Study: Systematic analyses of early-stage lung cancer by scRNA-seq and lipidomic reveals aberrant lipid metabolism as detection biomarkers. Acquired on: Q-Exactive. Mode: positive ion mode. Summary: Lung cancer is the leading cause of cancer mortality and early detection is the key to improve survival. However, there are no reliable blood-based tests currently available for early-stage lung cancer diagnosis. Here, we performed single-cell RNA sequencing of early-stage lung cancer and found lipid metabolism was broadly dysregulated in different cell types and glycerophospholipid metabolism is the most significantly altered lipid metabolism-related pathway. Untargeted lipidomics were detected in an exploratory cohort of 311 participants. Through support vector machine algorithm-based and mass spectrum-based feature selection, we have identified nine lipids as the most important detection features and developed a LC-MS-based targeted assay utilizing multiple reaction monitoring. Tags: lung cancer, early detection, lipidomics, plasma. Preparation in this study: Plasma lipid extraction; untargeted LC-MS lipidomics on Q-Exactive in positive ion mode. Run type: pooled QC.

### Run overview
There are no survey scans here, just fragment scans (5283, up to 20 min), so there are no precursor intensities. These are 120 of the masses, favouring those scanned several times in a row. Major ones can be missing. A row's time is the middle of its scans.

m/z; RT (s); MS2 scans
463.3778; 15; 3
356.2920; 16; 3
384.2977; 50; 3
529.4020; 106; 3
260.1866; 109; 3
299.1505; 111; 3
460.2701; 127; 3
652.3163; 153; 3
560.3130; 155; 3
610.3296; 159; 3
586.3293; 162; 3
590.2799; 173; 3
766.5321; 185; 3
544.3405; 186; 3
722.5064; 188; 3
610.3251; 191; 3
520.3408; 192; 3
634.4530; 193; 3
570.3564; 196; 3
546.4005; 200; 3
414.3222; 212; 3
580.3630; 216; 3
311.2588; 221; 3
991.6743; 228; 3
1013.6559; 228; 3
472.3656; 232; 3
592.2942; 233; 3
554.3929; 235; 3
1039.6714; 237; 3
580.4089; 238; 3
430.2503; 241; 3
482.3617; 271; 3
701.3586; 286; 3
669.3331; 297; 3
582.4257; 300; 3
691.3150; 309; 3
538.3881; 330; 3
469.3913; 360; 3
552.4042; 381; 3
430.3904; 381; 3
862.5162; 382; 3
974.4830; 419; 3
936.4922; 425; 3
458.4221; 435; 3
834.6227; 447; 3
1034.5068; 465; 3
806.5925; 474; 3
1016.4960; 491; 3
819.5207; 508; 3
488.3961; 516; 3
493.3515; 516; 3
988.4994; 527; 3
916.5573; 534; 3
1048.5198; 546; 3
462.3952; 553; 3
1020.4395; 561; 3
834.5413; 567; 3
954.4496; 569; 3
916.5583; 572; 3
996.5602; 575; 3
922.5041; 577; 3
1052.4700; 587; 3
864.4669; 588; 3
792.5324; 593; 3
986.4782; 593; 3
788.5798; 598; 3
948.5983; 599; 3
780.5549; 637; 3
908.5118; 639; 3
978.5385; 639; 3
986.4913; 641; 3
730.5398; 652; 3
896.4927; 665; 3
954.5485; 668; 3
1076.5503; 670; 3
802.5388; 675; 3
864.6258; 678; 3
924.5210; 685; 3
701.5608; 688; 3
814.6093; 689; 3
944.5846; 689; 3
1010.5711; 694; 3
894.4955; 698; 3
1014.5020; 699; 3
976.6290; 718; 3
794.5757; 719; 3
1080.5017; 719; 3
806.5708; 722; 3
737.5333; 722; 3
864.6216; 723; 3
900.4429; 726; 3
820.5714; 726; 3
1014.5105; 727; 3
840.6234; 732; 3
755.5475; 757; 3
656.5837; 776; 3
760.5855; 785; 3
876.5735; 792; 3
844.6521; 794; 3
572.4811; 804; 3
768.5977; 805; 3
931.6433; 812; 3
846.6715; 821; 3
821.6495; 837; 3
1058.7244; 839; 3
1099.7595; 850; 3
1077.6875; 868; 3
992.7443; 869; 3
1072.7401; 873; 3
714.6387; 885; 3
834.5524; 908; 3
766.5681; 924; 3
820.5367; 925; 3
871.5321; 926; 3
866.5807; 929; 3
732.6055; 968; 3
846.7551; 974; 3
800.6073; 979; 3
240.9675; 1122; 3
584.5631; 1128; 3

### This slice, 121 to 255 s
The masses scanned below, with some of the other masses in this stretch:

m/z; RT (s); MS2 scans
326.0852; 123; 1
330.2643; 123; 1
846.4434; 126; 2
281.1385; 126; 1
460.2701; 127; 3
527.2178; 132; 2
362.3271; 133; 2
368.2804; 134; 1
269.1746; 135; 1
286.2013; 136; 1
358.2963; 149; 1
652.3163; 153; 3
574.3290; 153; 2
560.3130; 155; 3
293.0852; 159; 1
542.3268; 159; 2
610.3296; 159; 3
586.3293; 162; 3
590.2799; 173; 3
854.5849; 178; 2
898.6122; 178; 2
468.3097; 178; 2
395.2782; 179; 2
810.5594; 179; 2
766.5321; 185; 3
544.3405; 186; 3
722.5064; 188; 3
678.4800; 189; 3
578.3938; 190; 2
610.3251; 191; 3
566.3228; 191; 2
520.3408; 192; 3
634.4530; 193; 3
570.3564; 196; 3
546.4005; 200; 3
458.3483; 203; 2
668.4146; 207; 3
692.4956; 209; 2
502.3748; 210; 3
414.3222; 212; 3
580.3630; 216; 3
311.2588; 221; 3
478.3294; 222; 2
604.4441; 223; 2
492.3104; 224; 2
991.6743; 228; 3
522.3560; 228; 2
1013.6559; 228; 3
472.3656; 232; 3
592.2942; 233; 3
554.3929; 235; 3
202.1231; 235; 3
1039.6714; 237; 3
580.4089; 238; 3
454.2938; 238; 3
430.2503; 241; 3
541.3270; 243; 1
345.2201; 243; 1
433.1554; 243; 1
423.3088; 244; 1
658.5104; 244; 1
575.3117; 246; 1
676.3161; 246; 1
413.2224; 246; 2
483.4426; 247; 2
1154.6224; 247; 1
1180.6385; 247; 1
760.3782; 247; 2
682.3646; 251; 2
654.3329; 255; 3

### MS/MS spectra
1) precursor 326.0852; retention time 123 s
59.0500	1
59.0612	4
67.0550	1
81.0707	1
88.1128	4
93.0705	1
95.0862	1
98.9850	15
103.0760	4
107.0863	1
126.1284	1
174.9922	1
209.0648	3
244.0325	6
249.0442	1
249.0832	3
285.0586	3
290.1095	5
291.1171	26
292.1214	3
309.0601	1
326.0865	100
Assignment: C18H13ClFN3, seen as [M+H]+; assigned to Midazolam, Cc1ncc2n1-c1ccc(Cl)cc1C(c1ccccc1F)=NC2. Confidence 0.92.
Peak assignments:
  59.0612 C2H7N2+
  93.0705 C7H9+
  107.0863 C8H11+
  209.0648 C14H8FN+•
  244.0325 C14H8ClFN+
  249.0832 C16H10FN2+
  290.1095 C18H13FN3+
  291.1171 C18H14FN3+•
  309.0601 C18H11ClFN2+
  326.0865 precursor
Ranked candidates for C18H13ClFN3 [M+H]+:
  Midazolam, Cc1ncc2n1-c1ccc(Cl)cc1C(c1ccccc1F)=NC2 92%
  none of these 8%

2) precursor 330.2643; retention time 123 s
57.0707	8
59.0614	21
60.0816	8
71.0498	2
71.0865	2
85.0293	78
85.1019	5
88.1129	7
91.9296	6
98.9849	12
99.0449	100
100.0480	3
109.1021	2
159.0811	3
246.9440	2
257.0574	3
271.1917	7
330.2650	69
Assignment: CAR 11:0, C18H35NO4, [M+H]+; acylcarnitine by its class-specific fragments.
Peak assignments:
  57.0707 C4H9+
  60.0816 C3H10N+
  85.0293 C4H5O2+
  85.1019 C6H13+
  88.1129 C5H14N+
  99.0449 C5H7O2+
  271.1917 C15H27O4+
  330.2650 precursor

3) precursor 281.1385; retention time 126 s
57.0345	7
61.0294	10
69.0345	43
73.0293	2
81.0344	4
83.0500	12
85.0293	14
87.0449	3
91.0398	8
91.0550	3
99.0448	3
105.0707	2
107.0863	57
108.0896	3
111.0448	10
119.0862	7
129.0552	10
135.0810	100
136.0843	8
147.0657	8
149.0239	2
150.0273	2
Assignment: The ion is C15H21O5+. Confidence 1.00.
Peak assignments:
  57.0345 C3H5O+
  61.0294 C2H5O2+
  69.0345 C4H5O+
  81.0344 C5H5O+
  83.0500 C5H7O+
  85.0293 C4H5O2+
  91.0398 C3H7O3+
  107.0863 C8H11+
  111.0448 C6H7O2+
  119.0862 C9H11+
  129.0552 C6H9O3+
  135.0810 C9H11O+
  147.0657 C6H11O4+
Ranked candidates for C15H22O6 [M+H-H2O]+:
  Cc1ccc(C2OC(CO)C(O)C(C(O)CO)O2)cc1C 27%
  Cc1ccc(C2OCC(O)C(C(O)C(O)CO)O2)cc1C 9%
  Cc1ccc(C2OCC(O)C(C(O)C(O)CO)O2)c(C)c1 7%
  none of these 57%

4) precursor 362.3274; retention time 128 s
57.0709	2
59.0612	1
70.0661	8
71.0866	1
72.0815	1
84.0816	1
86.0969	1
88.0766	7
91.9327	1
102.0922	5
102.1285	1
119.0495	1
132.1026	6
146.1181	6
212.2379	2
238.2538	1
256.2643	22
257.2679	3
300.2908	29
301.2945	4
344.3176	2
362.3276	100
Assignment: The ion is C20H44NO4+. Confidence 1.00.
Peak assignments:
  57.0709 C4H9+
  70.0661 C4H8N+
  71.0866 C5H11+
  86.0969 C5H12N+
  88.0766 C4H10NO+
  102.0922 C5H12NO+
  102.1285 C6H16N+
  132.1026 C6H14NO2+
  146.1181 C7H16NO2+
  212.2379 C14H30N+
  256.2643 C16H34NO+
  300.2908 C18H38NO2+
  344.3176 C20H42NO3+
  362.3276 precursor

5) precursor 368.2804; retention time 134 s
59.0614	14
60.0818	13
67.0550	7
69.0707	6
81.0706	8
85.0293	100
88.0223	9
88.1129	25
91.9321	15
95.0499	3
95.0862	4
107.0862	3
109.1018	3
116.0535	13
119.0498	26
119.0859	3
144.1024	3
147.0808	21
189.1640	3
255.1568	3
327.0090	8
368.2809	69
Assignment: The ion is C21H38NO4+. Confidence 0.99. Likely class: Fatty Acyls.
Peak assignments:
  60.0818 C3H10N+
  67.0550 C5H7+
  69.0707 C5H9+
  81.0706 C6H9+
  85.0293 C4H5O2+
  88.1129 C5H14N+
  119.0498 C8H7O+
  147.0808 C10H11O+
  368.2809 precursor

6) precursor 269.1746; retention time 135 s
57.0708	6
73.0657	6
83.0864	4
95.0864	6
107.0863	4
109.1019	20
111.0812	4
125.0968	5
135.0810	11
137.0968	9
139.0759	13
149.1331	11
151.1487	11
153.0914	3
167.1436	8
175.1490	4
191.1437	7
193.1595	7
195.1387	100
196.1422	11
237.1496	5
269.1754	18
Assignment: Likely formula C15H24O4 ([M+H]+, ion C15H25O4+). Confidence 0.91.
Peak assignments:
  57.0708 C4H9+
  73.0657 C4H9O+
  95.0864 C7H11+
  107.0863 C8H11+
  109.1019 C8H13+
  125.0968 C8H13O+
  135.0810 C9H11O+
  137.0968 C9H13O+
  139.0759 C8H11O2+
  149.1331 C11H17+
  151.1487 C11H19+
  167.1436 C11H19O+
  175.1490 C13H19+
  191.1437 C13H19O+
  193.1595 C13H21O+
  195.1387 C12H19O2+
  237.1496 C14H21O3+
  269.1754 precursor

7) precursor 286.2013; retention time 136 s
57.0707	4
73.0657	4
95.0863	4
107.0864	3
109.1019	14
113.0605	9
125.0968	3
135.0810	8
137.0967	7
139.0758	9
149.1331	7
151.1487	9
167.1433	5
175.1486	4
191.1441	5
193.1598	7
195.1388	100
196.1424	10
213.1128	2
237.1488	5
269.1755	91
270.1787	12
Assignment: Elutes with scan 6, and together they fit one molecule, C15H24O4, as [M+H]+ there and [M+NH4]+ here. That would make the ion C15H28NO4+.
Peak assignments:
  57.0707 C4H9+
  109.1019 C8H13+
  113.0605 C6H9O2+
  135.0810 C9H11O+
  137.0967 C9H13O+
  139.0758 C8H11O2+
  149.1331 C11H17+
  151.1487 C11H19+
  167.1433 C11H19O+
  191.1441 C13H19O+
  193.1598 C13H21O+
  195.1388 C12H19O2+
  237.1488 C14H21O3+
  269.1755 C15H25O4+

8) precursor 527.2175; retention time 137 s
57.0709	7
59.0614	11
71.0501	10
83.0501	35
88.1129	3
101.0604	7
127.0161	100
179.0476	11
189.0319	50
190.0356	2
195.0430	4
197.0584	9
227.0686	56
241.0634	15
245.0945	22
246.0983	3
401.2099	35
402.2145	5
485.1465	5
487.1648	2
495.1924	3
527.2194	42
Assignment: Likely formula C22H40O10P2 ([M+H]+, ion C22H41O10P2+). Confidence 0.91.
Peak assignments:
  57.0709 C4H9+
  71.0501 C4H7O+
  83.0501 C5H7O+
  101.0604 C5H9O2+
  127.0161 C2H8O4P+
  179.0476 C6H12O4P+
  189.0319 C7H10O4P+
  195.0430 C6H12O5P+
  197.0584 C6H14O5P+
  227.0686 C7H16O6P+
  241.0634 C11H14O4P+
  245.0945 C11H18O4P+
  401.2099 C20H34O6P+
  527.2194 precursor
Ranked candidates for C22H40O10P2 [M+H]+:
  COP(=O)(OC)OCC(CO)(CO)COP(=O)(OC)Oc1ccc(C(C)(C)C)cc1C(C)(C)C (in silico) 13%
  COP(=O)(OC)OCC(CO)(CO)COP(=O)(OC)Oc1c(C(C)(C)C)cccc1C(C)(C)C (in silico) 4%
  none of these 83%

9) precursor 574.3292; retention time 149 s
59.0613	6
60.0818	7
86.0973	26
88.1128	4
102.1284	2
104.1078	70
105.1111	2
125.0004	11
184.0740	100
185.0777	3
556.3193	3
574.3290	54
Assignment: The ion is C26H54ClNO8P+. Confidence 0.90.
Peak assignments:
  60.0818 C3H10N+
  86.0973 C5H12N+
  104.1078 C5H14NO+
  574.3290 precursor
Ranked candidates for C26H54ClNO8P [M]+:
  CCCCCCCCC(O)C(Cl)CCCCCCCC(=O)OC(CO)CO[P+]([O-])(O)OCC[N+](C)(C)C 14%
  none of these 86%

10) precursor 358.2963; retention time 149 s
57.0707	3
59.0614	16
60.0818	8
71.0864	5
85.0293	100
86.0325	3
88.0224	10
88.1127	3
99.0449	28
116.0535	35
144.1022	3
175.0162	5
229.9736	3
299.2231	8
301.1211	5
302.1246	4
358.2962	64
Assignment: Lipid: CAR 13:0 (C20H39NO4, [M+H]+).
Peak assignments:
  60.0818 C3H10N+
  71.0864 C5H11+
  85.0293 C4H5O2+
  99.0449 C5H7O2+
  299.2231 C17H31O4+
  358.2962 precursor

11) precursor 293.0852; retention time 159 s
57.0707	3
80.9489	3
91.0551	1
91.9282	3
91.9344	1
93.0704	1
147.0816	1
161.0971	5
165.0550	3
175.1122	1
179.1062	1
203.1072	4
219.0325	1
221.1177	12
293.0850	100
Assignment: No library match. Ranked ion formulas (unconfirmed): C15H17O4S+, score 0.78. If right, neutral C15H16O4S, [M+H]+. If C15H17O4S+: peaks explained: 221.1177 C13H17O3+, 203.1072 C13H15O2+, 175.1122 C12H15O+, 165.0550 C9H9O3+, 161.0971 C11H13O+, 147.0816 C10H11O+, 93.0704 C7H9+, 91.0551 C7H7+, 57.0707 C4H9+.

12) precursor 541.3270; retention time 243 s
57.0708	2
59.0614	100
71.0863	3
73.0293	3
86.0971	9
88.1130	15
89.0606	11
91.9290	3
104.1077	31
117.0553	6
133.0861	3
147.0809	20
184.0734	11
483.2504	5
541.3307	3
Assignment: The ion is C27H51NaO7P+. This ion alone may not settle the call. Much of the strong signal is not assigned to this ion.

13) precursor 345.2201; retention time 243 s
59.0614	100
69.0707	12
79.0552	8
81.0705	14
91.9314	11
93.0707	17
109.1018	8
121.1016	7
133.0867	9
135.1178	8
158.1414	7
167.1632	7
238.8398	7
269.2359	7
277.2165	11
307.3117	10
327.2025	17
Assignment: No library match. Ranked ion formulas (unconfirmed): C20H29N2O3+, score 0.11. Fragments with one fitting formula: 135.1178 C10H15+, 121.1016 C9H13+, 109.1018 C8H13+, 93.0707 C7H9+, 81.0705 C6H9+, 79.0552 C6H7+, 69.0707 C5H9+, 59.0614 C2H7N2+.

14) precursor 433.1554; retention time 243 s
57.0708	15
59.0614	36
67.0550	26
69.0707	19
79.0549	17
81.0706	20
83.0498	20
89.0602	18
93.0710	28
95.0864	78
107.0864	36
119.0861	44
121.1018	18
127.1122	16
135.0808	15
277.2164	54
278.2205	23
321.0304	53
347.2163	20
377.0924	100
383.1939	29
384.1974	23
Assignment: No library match. Formula: undetermined. Precursor loses C4H8 to 377.0924. Fragments with one fitting formula: 121.1018 C9H13+, 119.0861 C9H11+, 107.0864 C8H11+, 95.0864 C7H11+, 93.0710 C7H9+, 89.0602 C4H9O2+, 81.0706 C6H9+, 79.0549 C6H7+, 69.0707 C5H9+, 67.0550 C5H7+, 59.0614 C2H7N2+, 57.0708 C4H9+.

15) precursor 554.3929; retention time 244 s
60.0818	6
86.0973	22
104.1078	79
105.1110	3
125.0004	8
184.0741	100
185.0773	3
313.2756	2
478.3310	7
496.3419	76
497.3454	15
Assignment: Likely formula C26H53N2O7P ([M+NH4]+, ion C26H57N3O7P+). Confidence 0.72.
Peak assignments:
  60.0818 C3H10N+
  86.0973 C5H12N+
  104.1078 C5H14NO+
  125.0004 C2H6O4P+
  478.3310 C24H49NO6P+
  496.3419 C24H51NO7P+

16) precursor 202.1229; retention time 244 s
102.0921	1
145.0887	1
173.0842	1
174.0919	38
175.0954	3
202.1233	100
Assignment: Tentatively 6-ethoxy-2,4-dimethylquinoline, CCOc1ccc2nc(C)cc(C)c2c1 (C13H15NO, [M+H]+). Confidence 0.67. Likely class: Quinolines and derivatives.
Peak assignments:
  174.0919 C11H12NO+
  202.1233 precursor
Ranked candidates for C13H15NO [M+H]+:
  6-ethoxy-2,4-dimethylquinoline, CCOc1ccc2nc(C)cc(C)c2c1 67%
  none of these 33%

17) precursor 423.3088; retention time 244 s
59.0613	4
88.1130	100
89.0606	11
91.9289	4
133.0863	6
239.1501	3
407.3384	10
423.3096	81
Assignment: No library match. Formula: undetermined. Fragments with one fitting formula: 89.0606 C4H9O2+, 88.1130 C5H14N+.

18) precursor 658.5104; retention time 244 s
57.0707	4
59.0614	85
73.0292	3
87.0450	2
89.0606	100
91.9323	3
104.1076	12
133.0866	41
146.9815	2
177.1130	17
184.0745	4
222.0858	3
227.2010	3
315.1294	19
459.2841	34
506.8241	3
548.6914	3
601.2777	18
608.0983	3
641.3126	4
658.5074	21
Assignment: Likely formula C33H68O11 ([M+NH4]+, ion C33H72NO11+). Confidence 0.72.
Peak assignments:
  89.0606 C4H9O2+
  133.0866 C6H13O3+
  177.1130 C8H17O4+
  315.1294 C11H23O10+
  459.2841 C20H43O11+
  658.5074 precursor
Ranked candidates for C33H68O11 [M+NH4]+:
  C13-Alcohol-10-ethoxylate, CCCCCCCCCCCCCOCCOCCOCCOCCOCCOCCOCCOCCOCCOCCO 23%
  CCCCCCCCCCCC(C)OCCOCCOCCOCCOCCOCCOCCOCCOCCOCCO 16%
  none of these 61%

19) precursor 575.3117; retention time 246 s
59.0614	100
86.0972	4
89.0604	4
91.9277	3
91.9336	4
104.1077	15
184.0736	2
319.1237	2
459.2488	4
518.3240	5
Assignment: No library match. Formula: undetermined. Fragments with one fitting formula: 104.1077 C5H14NO+, 59.0614 C2H7N2+.

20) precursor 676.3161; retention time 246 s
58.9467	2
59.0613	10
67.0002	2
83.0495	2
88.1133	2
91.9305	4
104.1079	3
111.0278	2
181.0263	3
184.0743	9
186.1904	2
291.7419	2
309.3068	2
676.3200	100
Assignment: Best ion formula, uncertain: C33H53NNaO8P2+. This ion alone may not settle the call.

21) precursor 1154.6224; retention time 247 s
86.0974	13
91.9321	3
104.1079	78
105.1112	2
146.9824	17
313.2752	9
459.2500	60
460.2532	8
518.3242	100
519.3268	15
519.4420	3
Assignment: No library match. Formula: undetermined. Fragments with one fitting formula: 104.1079 C5H14NO+, 86.0974 C5H12N+.

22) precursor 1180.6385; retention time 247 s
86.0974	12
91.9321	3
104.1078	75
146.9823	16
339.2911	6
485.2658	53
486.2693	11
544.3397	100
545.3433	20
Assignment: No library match. Formula: undetermined. Fragments with one fitting formula: 104.1078 C5H14NO+, 86.0974 C5H12N+.

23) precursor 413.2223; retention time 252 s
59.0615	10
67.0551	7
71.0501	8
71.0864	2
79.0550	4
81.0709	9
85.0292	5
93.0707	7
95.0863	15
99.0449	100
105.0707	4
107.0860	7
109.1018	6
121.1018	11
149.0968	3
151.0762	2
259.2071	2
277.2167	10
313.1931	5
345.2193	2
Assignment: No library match. Ranked ion formulas (unconfirmed): C19H33N4O4S+, score 0.08. Fragments with one fitting formula: 121.1018 C9H13+, 109.1018 C8H13+, 107.0860 C8H11+, 95.0863 C7H11+, 93.0707 C7H9+, 81.0709 C6H9+, 67.0551 C5H7+, 59.0615 C2H7N2+.

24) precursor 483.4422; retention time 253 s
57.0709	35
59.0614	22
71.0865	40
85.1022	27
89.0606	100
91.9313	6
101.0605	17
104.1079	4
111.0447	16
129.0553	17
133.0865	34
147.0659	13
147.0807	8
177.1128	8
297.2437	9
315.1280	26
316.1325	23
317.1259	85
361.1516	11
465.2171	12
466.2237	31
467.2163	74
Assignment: Best ion formula, uncertain: C30H59O4+. Confidence 0.57.
Peak assignments:
  57.0709 C4H9+
  71.0865 C5H11+
  85.1022 C6H13+
  101.0605 C5H9O2+
  111.0447 C6H7O2+
  129.0553 C6H9O3+
  147.0659 C6H11O4+
  147.0807 C10H11O+
  297.2437 C18H33O3+
Ranked candidates for C30H58O4 [M+H]+:
  didodecyl hexanedioate, CCCCCCCCCCCCOC(=O)CCCCC(=O)OCCCCCCCCCCCC 5%
  bis(10-methylundecyl) hexanedioate, CC(C)CCCCCCCCCOC(=O)CCCCC(=O)OCCCCCCCCCC(C)C 5%
  none of these 90%

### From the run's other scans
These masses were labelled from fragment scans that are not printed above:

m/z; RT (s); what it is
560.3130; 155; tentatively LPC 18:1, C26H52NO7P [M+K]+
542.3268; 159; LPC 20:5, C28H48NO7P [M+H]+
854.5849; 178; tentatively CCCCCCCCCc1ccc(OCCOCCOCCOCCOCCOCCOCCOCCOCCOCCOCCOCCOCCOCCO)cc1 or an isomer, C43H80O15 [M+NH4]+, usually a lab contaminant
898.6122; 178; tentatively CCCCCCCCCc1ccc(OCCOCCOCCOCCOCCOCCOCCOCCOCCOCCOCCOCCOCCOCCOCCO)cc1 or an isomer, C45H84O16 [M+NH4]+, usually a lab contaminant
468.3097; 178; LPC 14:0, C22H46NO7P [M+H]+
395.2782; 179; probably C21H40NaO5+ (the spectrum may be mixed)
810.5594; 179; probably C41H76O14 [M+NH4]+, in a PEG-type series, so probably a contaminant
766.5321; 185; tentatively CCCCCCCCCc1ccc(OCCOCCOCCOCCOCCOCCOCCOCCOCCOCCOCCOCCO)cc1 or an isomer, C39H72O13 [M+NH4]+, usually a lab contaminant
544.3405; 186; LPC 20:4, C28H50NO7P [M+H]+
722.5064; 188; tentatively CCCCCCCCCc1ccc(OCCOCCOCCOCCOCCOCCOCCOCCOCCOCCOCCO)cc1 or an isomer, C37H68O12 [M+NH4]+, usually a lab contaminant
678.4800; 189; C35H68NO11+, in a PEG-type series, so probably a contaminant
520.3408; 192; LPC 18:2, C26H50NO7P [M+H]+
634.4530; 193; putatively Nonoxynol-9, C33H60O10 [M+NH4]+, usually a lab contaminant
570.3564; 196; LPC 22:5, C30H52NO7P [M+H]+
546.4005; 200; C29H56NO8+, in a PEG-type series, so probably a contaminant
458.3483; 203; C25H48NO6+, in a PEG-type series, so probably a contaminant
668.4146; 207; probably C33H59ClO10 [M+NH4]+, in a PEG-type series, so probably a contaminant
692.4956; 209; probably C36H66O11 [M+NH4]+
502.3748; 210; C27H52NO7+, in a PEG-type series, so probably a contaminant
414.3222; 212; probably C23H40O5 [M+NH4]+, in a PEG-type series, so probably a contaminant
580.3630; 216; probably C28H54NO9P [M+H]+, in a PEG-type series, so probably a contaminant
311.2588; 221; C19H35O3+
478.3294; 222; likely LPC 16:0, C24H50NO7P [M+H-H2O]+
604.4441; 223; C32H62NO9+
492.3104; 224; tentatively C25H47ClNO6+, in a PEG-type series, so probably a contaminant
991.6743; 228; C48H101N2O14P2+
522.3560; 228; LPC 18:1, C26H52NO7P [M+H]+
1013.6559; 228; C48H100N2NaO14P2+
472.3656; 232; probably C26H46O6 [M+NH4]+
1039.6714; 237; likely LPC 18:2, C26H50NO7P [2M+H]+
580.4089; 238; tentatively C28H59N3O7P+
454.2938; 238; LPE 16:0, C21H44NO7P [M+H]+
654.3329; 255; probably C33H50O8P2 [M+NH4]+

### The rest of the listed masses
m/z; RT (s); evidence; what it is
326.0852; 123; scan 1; Midazolam, C18H13ClFN3 [M+H]+
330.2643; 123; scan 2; CAR 11:0, C18H35NO4 [M+H]+
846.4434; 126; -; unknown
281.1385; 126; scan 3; C15H21O5+
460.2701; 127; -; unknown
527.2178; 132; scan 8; probably C22H40O10P2 [M+H]+
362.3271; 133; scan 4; C20H44NO4+
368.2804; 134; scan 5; C21H38NO4+
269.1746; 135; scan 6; probably C15H24O4 [M+H]+
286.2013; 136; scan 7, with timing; probably [M+NH4]+ of the molecule that gives 269.1746 (C15H24O4)
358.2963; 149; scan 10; CAR 13:0, C20H39NO4 [M+H]+
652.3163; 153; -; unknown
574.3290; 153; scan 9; C26H54ClNO8P+
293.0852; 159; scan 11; unknown
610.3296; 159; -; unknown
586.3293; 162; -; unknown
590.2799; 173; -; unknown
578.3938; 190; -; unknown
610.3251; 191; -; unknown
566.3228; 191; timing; probably [M+Na]+ of the molecule that gives 544.3405 (LPC 20:4)
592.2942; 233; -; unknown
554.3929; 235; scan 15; probably C26H53N2O7P [M+NH4]+
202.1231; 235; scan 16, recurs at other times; tentatively 6-ethoxy-2,4-dimethylquinoline, C13H15NO [M+H]+ (perhaps background, or a peak's tail)
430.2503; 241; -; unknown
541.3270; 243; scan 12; probably C27H51NaO7P+ (the spectrum may be mixed)
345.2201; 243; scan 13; unknown
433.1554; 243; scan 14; unknown
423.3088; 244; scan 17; unknown
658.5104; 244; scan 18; probably C33H68O11 [M+NH4]+
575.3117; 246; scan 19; unknown
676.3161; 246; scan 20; tentatively C33H53NNaO8P2+
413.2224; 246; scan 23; unknown
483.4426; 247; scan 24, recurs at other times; tentatively C30H59O4+ (perhaps background, or a peak's tail)
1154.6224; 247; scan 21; unknown
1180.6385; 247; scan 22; unknown
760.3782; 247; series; probably an ethoxylated polymer, one of a series 44.026 Da apart in neutral mass
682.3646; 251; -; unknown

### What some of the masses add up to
- At 135 s, 2 masses probably come from one molecule, C15H24O4: 269.1746 [M+H]+ and 286.2013 [M+NH4]+.
- At 186 s, 2 masses probably come from one molecule, LPC 20:4 (C28H50NO7P): 544.3405 [M+H]+ and 566.3228 [M+Na]+.